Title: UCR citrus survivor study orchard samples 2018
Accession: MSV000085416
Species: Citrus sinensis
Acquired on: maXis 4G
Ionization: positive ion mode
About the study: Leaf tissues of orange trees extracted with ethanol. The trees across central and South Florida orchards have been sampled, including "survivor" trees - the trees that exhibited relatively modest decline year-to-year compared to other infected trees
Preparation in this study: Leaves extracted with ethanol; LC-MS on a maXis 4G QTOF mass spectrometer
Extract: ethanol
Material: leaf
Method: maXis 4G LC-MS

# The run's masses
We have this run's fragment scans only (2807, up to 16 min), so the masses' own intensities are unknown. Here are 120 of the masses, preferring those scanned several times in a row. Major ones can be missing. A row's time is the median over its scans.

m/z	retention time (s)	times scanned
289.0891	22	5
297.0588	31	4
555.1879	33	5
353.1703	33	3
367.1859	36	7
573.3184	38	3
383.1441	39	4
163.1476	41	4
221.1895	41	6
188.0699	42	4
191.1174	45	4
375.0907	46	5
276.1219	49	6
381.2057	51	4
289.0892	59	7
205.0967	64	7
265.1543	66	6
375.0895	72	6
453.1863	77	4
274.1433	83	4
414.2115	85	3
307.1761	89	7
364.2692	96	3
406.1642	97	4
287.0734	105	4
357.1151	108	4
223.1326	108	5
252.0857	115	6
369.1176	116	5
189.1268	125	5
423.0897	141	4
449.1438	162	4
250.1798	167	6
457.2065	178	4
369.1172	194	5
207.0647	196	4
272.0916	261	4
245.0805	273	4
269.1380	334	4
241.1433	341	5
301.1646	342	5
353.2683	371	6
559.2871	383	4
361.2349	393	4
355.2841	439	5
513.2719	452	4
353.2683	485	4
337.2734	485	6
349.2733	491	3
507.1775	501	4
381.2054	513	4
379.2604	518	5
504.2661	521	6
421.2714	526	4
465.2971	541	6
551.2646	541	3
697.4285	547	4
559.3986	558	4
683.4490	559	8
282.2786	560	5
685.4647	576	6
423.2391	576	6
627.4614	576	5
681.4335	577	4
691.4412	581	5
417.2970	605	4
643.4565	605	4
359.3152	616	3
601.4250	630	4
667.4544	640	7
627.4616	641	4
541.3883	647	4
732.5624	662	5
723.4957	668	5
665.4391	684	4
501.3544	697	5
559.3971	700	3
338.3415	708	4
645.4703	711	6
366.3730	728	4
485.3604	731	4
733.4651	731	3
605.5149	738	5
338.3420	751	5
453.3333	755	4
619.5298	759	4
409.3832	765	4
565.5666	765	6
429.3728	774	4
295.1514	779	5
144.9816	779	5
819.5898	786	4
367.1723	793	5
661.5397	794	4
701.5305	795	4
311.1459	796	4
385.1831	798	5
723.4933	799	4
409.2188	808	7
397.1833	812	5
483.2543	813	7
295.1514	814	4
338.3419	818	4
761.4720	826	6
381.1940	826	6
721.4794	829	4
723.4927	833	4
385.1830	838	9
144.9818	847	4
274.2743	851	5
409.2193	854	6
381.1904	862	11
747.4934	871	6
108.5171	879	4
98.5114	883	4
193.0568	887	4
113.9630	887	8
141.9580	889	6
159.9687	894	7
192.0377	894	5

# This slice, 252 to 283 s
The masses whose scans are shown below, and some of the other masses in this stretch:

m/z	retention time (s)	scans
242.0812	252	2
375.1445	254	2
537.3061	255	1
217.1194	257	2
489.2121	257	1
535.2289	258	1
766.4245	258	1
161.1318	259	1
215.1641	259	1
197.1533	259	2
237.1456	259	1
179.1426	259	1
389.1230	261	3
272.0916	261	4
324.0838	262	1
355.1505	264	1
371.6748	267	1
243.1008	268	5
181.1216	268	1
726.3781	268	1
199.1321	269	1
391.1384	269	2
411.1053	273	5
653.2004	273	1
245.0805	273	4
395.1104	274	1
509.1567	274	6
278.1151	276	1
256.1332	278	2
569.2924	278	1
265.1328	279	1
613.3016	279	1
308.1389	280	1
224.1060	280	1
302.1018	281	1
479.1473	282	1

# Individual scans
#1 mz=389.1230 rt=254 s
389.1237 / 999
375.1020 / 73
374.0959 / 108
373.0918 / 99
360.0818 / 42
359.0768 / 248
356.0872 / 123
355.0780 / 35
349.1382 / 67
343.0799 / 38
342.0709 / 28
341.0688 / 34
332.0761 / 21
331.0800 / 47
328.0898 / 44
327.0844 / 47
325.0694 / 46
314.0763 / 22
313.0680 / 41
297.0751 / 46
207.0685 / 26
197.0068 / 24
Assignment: Ion formula C20H21O8+; adduct and structure open.

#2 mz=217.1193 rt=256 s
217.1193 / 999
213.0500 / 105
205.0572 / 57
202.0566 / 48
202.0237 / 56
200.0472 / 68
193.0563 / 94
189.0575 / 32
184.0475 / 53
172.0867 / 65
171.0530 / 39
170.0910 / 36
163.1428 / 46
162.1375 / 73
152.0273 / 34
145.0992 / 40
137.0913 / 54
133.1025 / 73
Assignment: Ion formula C12H18NaO2+; adduct and structure open. Another ion of the same compound would help confirm this.

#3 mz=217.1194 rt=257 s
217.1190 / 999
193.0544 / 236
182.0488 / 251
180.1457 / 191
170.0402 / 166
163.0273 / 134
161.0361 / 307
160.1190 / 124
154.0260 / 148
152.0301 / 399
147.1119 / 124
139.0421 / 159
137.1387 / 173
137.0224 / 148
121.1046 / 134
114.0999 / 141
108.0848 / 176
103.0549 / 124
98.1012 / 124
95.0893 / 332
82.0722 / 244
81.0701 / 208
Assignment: Ion formula C12H18NaO2+; adduct and structure open. Another ion of the same compound would help confirm this. Some main peaks are unassigned, so the spectrum may be mixed.

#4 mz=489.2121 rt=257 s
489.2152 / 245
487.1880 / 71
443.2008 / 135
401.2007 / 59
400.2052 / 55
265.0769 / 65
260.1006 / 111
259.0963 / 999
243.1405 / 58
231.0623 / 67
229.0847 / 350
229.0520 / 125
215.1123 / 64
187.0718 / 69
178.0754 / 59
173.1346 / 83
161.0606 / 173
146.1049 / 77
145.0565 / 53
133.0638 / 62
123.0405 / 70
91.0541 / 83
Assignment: Ion formula C26H33O9+; adduct and structure open. A better scan would help confirm this.
Annotated peaks: 91.0541 C7H7+ | 133.0638 C9H9O+ | 229.0847 C14H13O3+ | 259.0963 C15H15O4+ | 489.2152 C26H33O9+ (precursor)
Ranked candidates for C26H32O9 [M+H]+: Limonoate A-ring-lactone, CC1(C)OC2CC(=O)OCC23C1CC(=O)C1(C)C3CCC(C)(C(O)c2ccoc2)C12OC2C(=O)O, p=0.11 | isolimonoic acid, CC1(C)OCC2(C(O)CC(=O)O)C1CC(=O)C1(C)C2CCC2(C)C(c3ccoc3)OC(=O)C3OC321, p=0.11 | Ichangin, CC(C)(O)C1CC(=O)C2(C)C(CCC3(C)C(c4ccoc4)OC(=O)C4OC432)C12COC(=O)CC2O, p=0.07 | CC1(C)OC(CC(=O)O)C2(CO)C1CC(=O)C1(C)C2CCC2(C)C(c3ccoc3)OC(=O)C3OC321, p=0.03 | none of these, p=0.68

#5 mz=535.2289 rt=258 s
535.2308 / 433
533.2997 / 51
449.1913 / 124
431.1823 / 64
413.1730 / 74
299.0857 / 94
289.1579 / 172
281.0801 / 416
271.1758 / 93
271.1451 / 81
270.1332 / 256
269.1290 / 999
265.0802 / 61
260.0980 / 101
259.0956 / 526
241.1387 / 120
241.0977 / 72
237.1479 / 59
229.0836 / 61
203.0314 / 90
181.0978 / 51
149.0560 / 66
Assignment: Ion formula probably C29H36NaO8+.
Annotated peaks: 149.0560 C7H10NaO2+ | 203.0314 C9H8NaO4+ | 229.0836 C12H14NaO3+ | 237.1479 C14H21O3+ | 259.0956 C15H15O4+ | 281.0801 C17H13O4+ | 289.1579 C21H21O+ | 413.1730 C27H25O4+ | 449.1913 C25H30NaO6+ loss of C4H6O2 | 535.2308 C29H36NaO8+ (precursor)

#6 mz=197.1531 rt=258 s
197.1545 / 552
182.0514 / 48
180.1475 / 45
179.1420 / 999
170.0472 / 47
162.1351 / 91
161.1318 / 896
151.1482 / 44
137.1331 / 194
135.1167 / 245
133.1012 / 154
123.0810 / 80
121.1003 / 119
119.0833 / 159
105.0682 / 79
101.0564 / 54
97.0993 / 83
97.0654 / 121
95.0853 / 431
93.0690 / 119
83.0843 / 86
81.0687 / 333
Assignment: Mass differences fit H2O to 179.1420, 2 H2O to 161.1318. Candidate ion formulas, none certain: C12H21O2+ 0.94. Assuming C12H21O2+: assigned ions: 179.1420 C12H19O+, 161.1318 C12H17+, 151.1482 C11H19+, 135.1167 C10H15+, 133.1012 C10H13+, 121.1003 C9H13+, 97.0654 C6H9O+, 95.0853 C7H11+, 93.0690 C7H9+, 83.0843 C6H11+, 81.0687 C6H9+. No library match.

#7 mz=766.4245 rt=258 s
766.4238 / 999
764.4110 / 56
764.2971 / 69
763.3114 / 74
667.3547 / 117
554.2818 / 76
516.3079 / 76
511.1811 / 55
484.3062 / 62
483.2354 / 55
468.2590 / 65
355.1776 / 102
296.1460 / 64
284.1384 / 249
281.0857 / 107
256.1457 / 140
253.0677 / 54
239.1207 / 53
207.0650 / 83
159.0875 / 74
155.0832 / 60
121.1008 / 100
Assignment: C38H56N9O8+; most likely C38H55N9O8 as [M+H]+. No structure assigned. Likely class: Carboxylic acids and derivatives. A better scan would help confirm this.
Annotated peaks: 121.1008 C9H13+ | 159.0875 C5H11N4O2+ | 253.0677 C8H9N6O4+ | 281.0857 C9H11N7O4+• | 284.1384 C16H18N3O2+ | 296.1460 C11H18N7O3+ | 511.1811 C25H27N4O8+ | 667.3547 C33H47N8O7+ loss of C5H9NO | 766.4238 C38H56N9O8+ (precursor)

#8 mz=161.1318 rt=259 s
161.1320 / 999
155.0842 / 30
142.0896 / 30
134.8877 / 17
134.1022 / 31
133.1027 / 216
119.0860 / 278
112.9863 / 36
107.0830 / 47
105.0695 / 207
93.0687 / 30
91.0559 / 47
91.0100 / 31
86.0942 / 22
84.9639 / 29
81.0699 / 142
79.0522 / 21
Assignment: Ion formula C12H17+; adduct and structure open. A better scan would help confirm this.
Annotated peaks: 81.0699 C6H9+ loss of C6H8 | 93.0687 C7H9+ loss of C5H8 | 105.0695 C8H9+ loss of C4H8 | 119.0860 C9H11+ loss of C3H6 | 161.1320 C12H17+ (precursor)

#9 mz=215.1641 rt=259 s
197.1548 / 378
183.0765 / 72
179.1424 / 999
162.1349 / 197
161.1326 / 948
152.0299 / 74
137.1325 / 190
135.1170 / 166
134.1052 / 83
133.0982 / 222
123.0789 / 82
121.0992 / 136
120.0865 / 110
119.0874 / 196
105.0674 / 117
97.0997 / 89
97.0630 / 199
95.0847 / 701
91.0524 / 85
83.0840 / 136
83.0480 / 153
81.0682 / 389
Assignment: Ion formula C12H23O3+; adduct and structure open. Another ion of the same compound would help confirm this.
Annotated peaks: 83.0480 C5H7O+ | 95.0847 C7H11+ | 135.1170 C10H15+ | 137.1325 C10H17+ loss of C2H6O3 | 161.1326 C12H17+ loss of 3 H2O | 179.1424 C12H19O+ loss of 2 H2O

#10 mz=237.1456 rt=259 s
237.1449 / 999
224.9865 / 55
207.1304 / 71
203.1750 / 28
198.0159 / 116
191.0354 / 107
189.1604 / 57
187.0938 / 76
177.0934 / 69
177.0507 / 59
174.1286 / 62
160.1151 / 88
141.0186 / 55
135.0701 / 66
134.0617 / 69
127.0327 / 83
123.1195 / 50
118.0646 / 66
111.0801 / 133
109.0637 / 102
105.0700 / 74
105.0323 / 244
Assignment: Ion formula C12H22NaO3+; adduct and structure open. Another ion of the same compound would help confirm this.

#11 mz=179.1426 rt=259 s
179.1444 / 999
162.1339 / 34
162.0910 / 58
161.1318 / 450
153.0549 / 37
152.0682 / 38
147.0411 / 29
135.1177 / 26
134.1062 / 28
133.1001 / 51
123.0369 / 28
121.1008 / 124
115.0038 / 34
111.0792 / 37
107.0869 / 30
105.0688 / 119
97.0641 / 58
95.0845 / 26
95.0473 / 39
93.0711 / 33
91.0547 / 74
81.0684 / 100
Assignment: Mass differences fit H2O to 161.1318, C2H6O to 133.1001. Candidate ion formulas, none certain: C12H19O+ 0.95. If right, neutral C12H18O, [M+H]+. Assuming C12H19O+: assigned product ions: 161.1318 C12H17+, 133.1001 C10H13+, 121.1008 C9H13+, 111.0792 C7H11O+, 105.0688 C8H9+, 97.0641 C6H9O+, 95.0845 C7H11+, 91.0547 C7H7+. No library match.

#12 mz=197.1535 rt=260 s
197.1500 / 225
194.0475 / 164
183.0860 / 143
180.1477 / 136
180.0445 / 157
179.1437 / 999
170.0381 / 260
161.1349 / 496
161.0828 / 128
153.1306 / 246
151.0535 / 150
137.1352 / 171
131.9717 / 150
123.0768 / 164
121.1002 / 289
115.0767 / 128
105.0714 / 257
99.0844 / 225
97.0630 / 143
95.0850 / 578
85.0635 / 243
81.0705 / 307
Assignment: Ion formula C12H21O2+; adduct and structure open.

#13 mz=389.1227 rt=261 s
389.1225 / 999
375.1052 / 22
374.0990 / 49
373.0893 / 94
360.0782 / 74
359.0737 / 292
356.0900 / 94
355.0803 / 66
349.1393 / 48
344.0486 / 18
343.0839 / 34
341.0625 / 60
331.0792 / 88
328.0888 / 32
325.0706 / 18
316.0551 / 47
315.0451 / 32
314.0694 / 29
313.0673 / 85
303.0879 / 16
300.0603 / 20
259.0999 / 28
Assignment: C20H21O8+; most likely C20H20O8 as [M+H]+. No structure assigned. A better scan would help confirm this.
Annotated peaks: 325.0706 C18H13O6+ | 331.0792 C17H15O7+ loss of C3H6O | 355.0803 C19H15O7+ | 359.0737 C18H15O8+ loss of C2H6 | 373.0893 C19H17O8+ loss of CH4 | 374.0990 C19H18O8+• | 389.1225 C20H21O8+ (precursor)
Ranked candidates for C20H20O8 [M+H]+: 5-Demethylnobiletin, COc1ccc(-c2cc(=O)c3c(O)c(OC)c(OC)c(OC)c3o2)cc1OC, p=0.13 | Artemetin, COc1ccc(-c2oc3cc(OC)c(OC)c(O)c3c(=O)c2OC)cc1OC, p=0.03 | none of these, p=0.84

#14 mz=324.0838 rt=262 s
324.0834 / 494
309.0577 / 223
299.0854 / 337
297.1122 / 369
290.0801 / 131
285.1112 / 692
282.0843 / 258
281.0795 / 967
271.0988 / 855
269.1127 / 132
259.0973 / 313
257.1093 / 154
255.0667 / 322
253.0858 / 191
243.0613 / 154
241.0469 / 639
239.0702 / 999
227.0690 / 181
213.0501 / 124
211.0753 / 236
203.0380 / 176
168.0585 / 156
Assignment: Ion formula probably C16H15NNaO5+. A better scan would help confirm this.

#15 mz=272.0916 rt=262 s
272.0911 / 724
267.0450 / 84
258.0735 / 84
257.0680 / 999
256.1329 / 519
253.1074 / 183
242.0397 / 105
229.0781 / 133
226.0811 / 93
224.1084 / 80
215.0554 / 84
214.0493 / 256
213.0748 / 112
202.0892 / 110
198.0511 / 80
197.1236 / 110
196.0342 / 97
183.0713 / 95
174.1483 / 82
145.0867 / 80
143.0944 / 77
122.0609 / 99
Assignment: Ion formula probably C15H14NO4+.

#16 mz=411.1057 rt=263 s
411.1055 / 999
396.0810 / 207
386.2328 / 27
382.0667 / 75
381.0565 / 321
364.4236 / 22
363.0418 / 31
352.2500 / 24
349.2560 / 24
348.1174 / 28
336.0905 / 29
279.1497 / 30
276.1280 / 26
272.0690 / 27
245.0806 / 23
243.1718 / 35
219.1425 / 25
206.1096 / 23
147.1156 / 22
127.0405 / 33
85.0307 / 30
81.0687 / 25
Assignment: C20H20NaO8+; most likely C20H20O8 as [M+Na]+. No structure assigned. A better scan would help confirm this.
Annotated peaks: 81.0687 C6H9+ | 147.1156 C11H15+ | 245.0806 C14H13O4+ | 381.0565 C18H14NaO8+ loss of C2H6 | 396.0810 C19H17NaO8+• | 411.1055 C20H20NaO8+ (precursor)

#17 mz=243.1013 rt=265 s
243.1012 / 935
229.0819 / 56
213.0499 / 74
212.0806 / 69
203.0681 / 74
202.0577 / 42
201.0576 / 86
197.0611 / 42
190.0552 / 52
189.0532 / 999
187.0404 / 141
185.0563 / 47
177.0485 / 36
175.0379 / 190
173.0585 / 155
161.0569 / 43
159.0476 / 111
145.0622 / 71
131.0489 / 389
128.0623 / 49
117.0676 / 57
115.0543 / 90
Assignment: Ion formula C15H15O3+; adduct and structure open. A better scan would help confirm this.
Annotated peaks: 115.0543 C9H7+ | 131.0489 C9H7O+ | 173.0585 C11H9O2+ loss of C4H6O | 175.0379 C10H7O3+ loss of C5H8 | 189.0532 C11H9O3+ loss of C4H6 | 243.1012 C15H15O3+ (precursor)
Ranked candidates: Auraptenol, C=C(C)C(O)Cc1c(OC)ccc2ccc(=O)oc12 as [M+H-H2O]+, p=0.19 | Micromarin F, COc1ccc2ccc(=O)oc2c1CC=C(C)CO as [M+H-H2O]+, p=0.10 | Meranzin, COc1ccc2ccc(=O)oc2c1CC(O)C(C)(C)O as [M+H-2H2O]+, p=0.03 | none of these, p=0.68

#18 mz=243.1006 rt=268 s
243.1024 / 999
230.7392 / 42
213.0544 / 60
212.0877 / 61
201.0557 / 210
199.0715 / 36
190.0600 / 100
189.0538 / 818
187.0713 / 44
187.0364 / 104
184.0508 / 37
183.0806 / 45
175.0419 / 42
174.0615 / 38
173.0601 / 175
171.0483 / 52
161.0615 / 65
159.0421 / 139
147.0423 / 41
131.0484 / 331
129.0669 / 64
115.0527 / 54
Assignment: Candidate ion formulas, none certain: C15H15O3+ 0.61. Assuming C15H15O3+: fragment formulas: 213.0544 C13H9O3+, 189.0538 C11H9O3+, 183.0806 C13H11O+, 131.0484 C9H7O+. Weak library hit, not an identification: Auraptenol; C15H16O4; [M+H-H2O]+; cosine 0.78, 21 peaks.

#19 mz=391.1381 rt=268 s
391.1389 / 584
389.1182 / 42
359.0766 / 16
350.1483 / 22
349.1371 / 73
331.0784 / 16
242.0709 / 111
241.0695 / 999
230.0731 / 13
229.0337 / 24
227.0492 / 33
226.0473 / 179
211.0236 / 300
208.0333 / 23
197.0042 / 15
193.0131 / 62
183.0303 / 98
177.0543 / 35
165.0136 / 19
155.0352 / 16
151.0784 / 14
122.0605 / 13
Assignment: C20H23O8+; most likely C20H22O8 as [M+H]+. No structure assigned.
Annotated peaks: 193.0131 C9H5O5+ | 211.0236 C9H7O6+ | 226.0473 C10H10O6+• | 241.0695 C11H13O6+ | 391.1389 C20H23O8+ (precursor)
Ranked candidates for C20H22O8 [M+H]+: COc1ccc(C=CC(=O)c2c(O)c(OC)c(OC)c(OC)c2OC)cc1O, p=0.13 | COc1cc(C2CC(=O)c3c(OC)c(OC)c(OC)c(OC)c3O2)ccc1O (in silico), p=0.04 | COc1ccc(C2CC(=O)c3c(OC)c(OC)c(OC)c(OC)c3O2)cc1O (in silico), p=0.03 | none of these, p=0.80

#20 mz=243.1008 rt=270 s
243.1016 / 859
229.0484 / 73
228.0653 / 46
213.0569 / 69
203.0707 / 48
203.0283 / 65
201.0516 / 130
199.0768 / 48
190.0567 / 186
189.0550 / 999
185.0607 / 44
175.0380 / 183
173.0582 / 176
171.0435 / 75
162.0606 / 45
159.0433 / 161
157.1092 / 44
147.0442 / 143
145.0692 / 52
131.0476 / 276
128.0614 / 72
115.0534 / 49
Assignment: Ion formula C15H15O3+; adduct and structure open. A better scan would help confirm this.

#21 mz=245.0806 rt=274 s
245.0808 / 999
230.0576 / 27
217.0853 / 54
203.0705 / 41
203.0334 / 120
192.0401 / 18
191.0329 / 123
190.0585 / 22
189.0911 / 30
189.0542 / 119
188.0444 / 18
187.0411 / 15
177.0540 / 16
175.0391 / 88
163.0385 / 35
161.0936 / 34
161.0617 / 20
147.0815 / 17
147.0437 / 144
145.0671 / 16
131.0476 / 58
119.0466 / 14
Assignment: C14H13O4+; most likely C14H12O4 as [M+H]+. No structure assigned. Likely class: Coumarins and derivatives.
Annotated peaks: 147.0437 C9H7O2+ loss of C5H6O2 | 163.0385 C9H7O3+ loss of C5H6O | 175.0391 C10H7O3+ loss of C4H6O | 177.0540 C10H9O3+ loss of C4H4O | 189.0542 C11H9O3+ loss of C3H4O | 189.0911 C12H13O2+ loss of C2O2 | 191.0329 C10H7O4+ loss of C4H6 | 192.0401 C10H8O4+• | 203.0334 C11H7O4+ loss of C3H6 | 203.0705 C12H11O3+ loss of C2H2O | 217.0853 C13H13O3+ loss of CO | 245.0808 C14H13O4+ (precursor)

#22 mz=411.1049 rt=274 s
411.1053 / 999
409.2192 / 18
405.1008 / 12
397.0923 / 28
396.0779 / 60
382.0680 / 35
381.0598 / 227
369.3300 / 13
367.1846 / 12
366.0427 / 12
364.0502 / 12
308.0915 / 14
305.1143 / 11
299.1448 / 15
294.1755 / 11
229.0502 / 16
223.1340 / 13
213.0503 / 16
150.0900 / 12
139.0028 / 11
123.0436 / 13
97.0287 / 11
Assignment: Ion formula probably C20H20NaO8+.

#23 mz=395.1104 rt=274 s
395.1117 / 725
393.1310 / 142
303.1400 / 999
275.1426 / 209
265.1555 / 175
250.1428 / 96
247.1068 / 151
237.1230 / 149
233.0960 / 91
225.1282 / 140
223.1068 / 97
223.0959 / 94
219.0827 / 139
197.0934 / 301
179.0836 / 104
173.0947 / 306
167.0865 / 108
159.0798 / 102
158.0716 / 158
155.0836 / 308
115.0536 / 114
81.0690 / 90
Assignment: Fragments with one fitting formula: 115.0536 C9H7+, 81.0690 C6H9+. Formula: undetermined. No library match.

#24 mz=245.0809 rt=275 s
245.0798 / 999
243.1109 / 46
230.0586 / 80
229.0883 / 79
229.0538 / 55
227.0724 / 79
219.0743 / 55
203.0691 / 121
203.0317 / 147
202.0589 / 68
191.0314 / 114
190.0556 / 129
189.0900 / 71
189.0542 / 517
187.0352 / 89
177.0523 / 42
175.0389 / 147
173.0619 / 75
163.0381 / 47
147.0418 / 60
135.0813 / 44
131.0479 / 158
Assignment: Ion formula C14H13O4+; adduct and structure open.

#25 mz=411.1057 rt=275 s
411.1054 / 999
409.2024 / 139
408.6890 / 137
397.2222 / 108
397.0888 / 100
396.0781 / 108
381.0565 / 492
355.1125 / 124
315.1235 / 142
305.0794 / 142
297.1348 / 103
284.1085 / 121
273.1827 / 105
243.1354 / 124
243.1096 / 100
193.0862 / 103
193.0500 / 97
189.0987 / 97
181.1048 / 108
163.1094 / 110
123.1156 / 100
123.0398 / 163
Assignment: Ion formula C20H20NaO8+; adduct and structure open. A better scan would help confirm this.

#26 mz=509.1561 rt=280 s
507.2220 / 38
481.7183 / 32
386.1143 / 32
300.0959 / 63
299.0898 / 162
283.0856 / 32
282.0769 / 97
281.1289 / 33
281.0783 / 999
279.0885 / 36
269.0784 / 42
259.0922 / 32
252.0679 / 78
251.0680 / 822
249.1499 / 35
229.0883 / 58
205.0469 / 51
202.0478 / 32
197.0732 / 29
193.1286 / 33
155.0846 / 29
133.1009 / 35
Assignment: C29H26NaO7+; most likely C29H26O7 as [M+Na]+. No structure assigned. A better scan would help confirm this.
Annotated peaks: 205.0469 C9H10NaO4+ | 251.0680 C14H12NaO3+ | 269.0784 C14H14NaO4+ | 281.0783 C15H14NaO4+ | 299.0898 C17H15O5+

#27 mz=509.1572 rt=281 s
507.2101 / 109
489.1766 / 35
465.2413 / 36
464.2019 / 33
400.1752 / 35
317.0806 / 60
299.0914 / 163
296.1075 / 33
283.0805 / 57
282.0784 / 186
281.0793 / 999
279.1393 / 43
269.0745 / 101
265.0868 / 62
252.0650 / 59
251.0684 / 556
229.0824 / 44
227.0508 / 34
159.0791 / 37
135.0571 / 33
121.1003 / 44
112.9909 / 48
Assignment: Ion formula probably C29H26NaO7+. A better scan would help confirm this.
Annotated peaks: 121.1003 C9H13+ | 229.0824 C12H14NaO3+ | 251.0684 C16H11O3+ | 281.0793 C17H13O4+ | 299.0914 C17H15O5+ | 317.0806 C20H13O4+

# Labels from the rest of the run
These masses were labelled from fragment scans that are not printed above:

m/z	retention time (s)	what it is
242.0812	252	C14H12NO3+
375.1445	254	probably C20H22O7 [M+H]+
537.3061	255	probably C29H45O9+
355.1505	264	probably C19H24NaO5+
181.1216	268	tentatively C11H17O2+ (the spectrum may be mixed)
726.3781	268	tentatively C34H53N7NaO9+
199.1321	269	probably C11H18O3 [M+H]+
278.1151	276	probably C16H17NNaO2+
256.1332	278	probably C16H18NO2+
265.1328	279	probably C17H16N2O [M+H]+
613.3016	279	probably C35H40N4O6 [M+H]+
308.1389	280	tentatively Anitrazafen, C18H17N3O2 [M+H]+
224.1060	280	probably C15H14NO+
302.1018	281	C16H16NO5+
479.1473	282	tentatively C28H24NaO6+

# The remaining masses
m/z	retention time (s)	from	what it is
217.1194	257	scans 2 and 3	probably C12H18NaO2+
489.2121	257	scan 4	probably C26H33O9+
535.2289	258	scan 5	tentatively C29H36NaO8+
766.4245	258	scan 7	probably C38H55N9O8 [M+H]+
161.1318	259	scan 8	probably C12H17+
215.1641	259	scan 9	probably C12H23O3+
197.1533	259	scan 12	probably C12H21O2+
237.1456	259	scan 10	probably C12H22NaO3+
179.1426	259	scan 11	unknown
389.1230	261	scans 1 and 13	probably C20H20O8 [M+H]+
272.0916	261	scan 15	tentatively C15H14NO4+
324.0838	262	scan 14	tentatively C16H15NNaO5+
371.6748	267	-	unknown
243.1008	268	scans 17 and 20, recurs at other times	probably C15H15O3+ (perhaps background, or a peak's tail)
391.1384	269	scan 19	probably C20H22O8 [M+H]+
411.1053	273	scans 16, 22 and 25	probably C20H20O8 [M+Na]+
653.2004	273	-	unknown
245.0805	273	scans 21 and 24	probably C14H12O4 [M+H]+
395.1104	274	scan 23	unknown
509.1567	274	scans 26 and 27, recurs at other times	probably C29H26O7 [M+Na]+ (perhaps background, or a peak's tail)
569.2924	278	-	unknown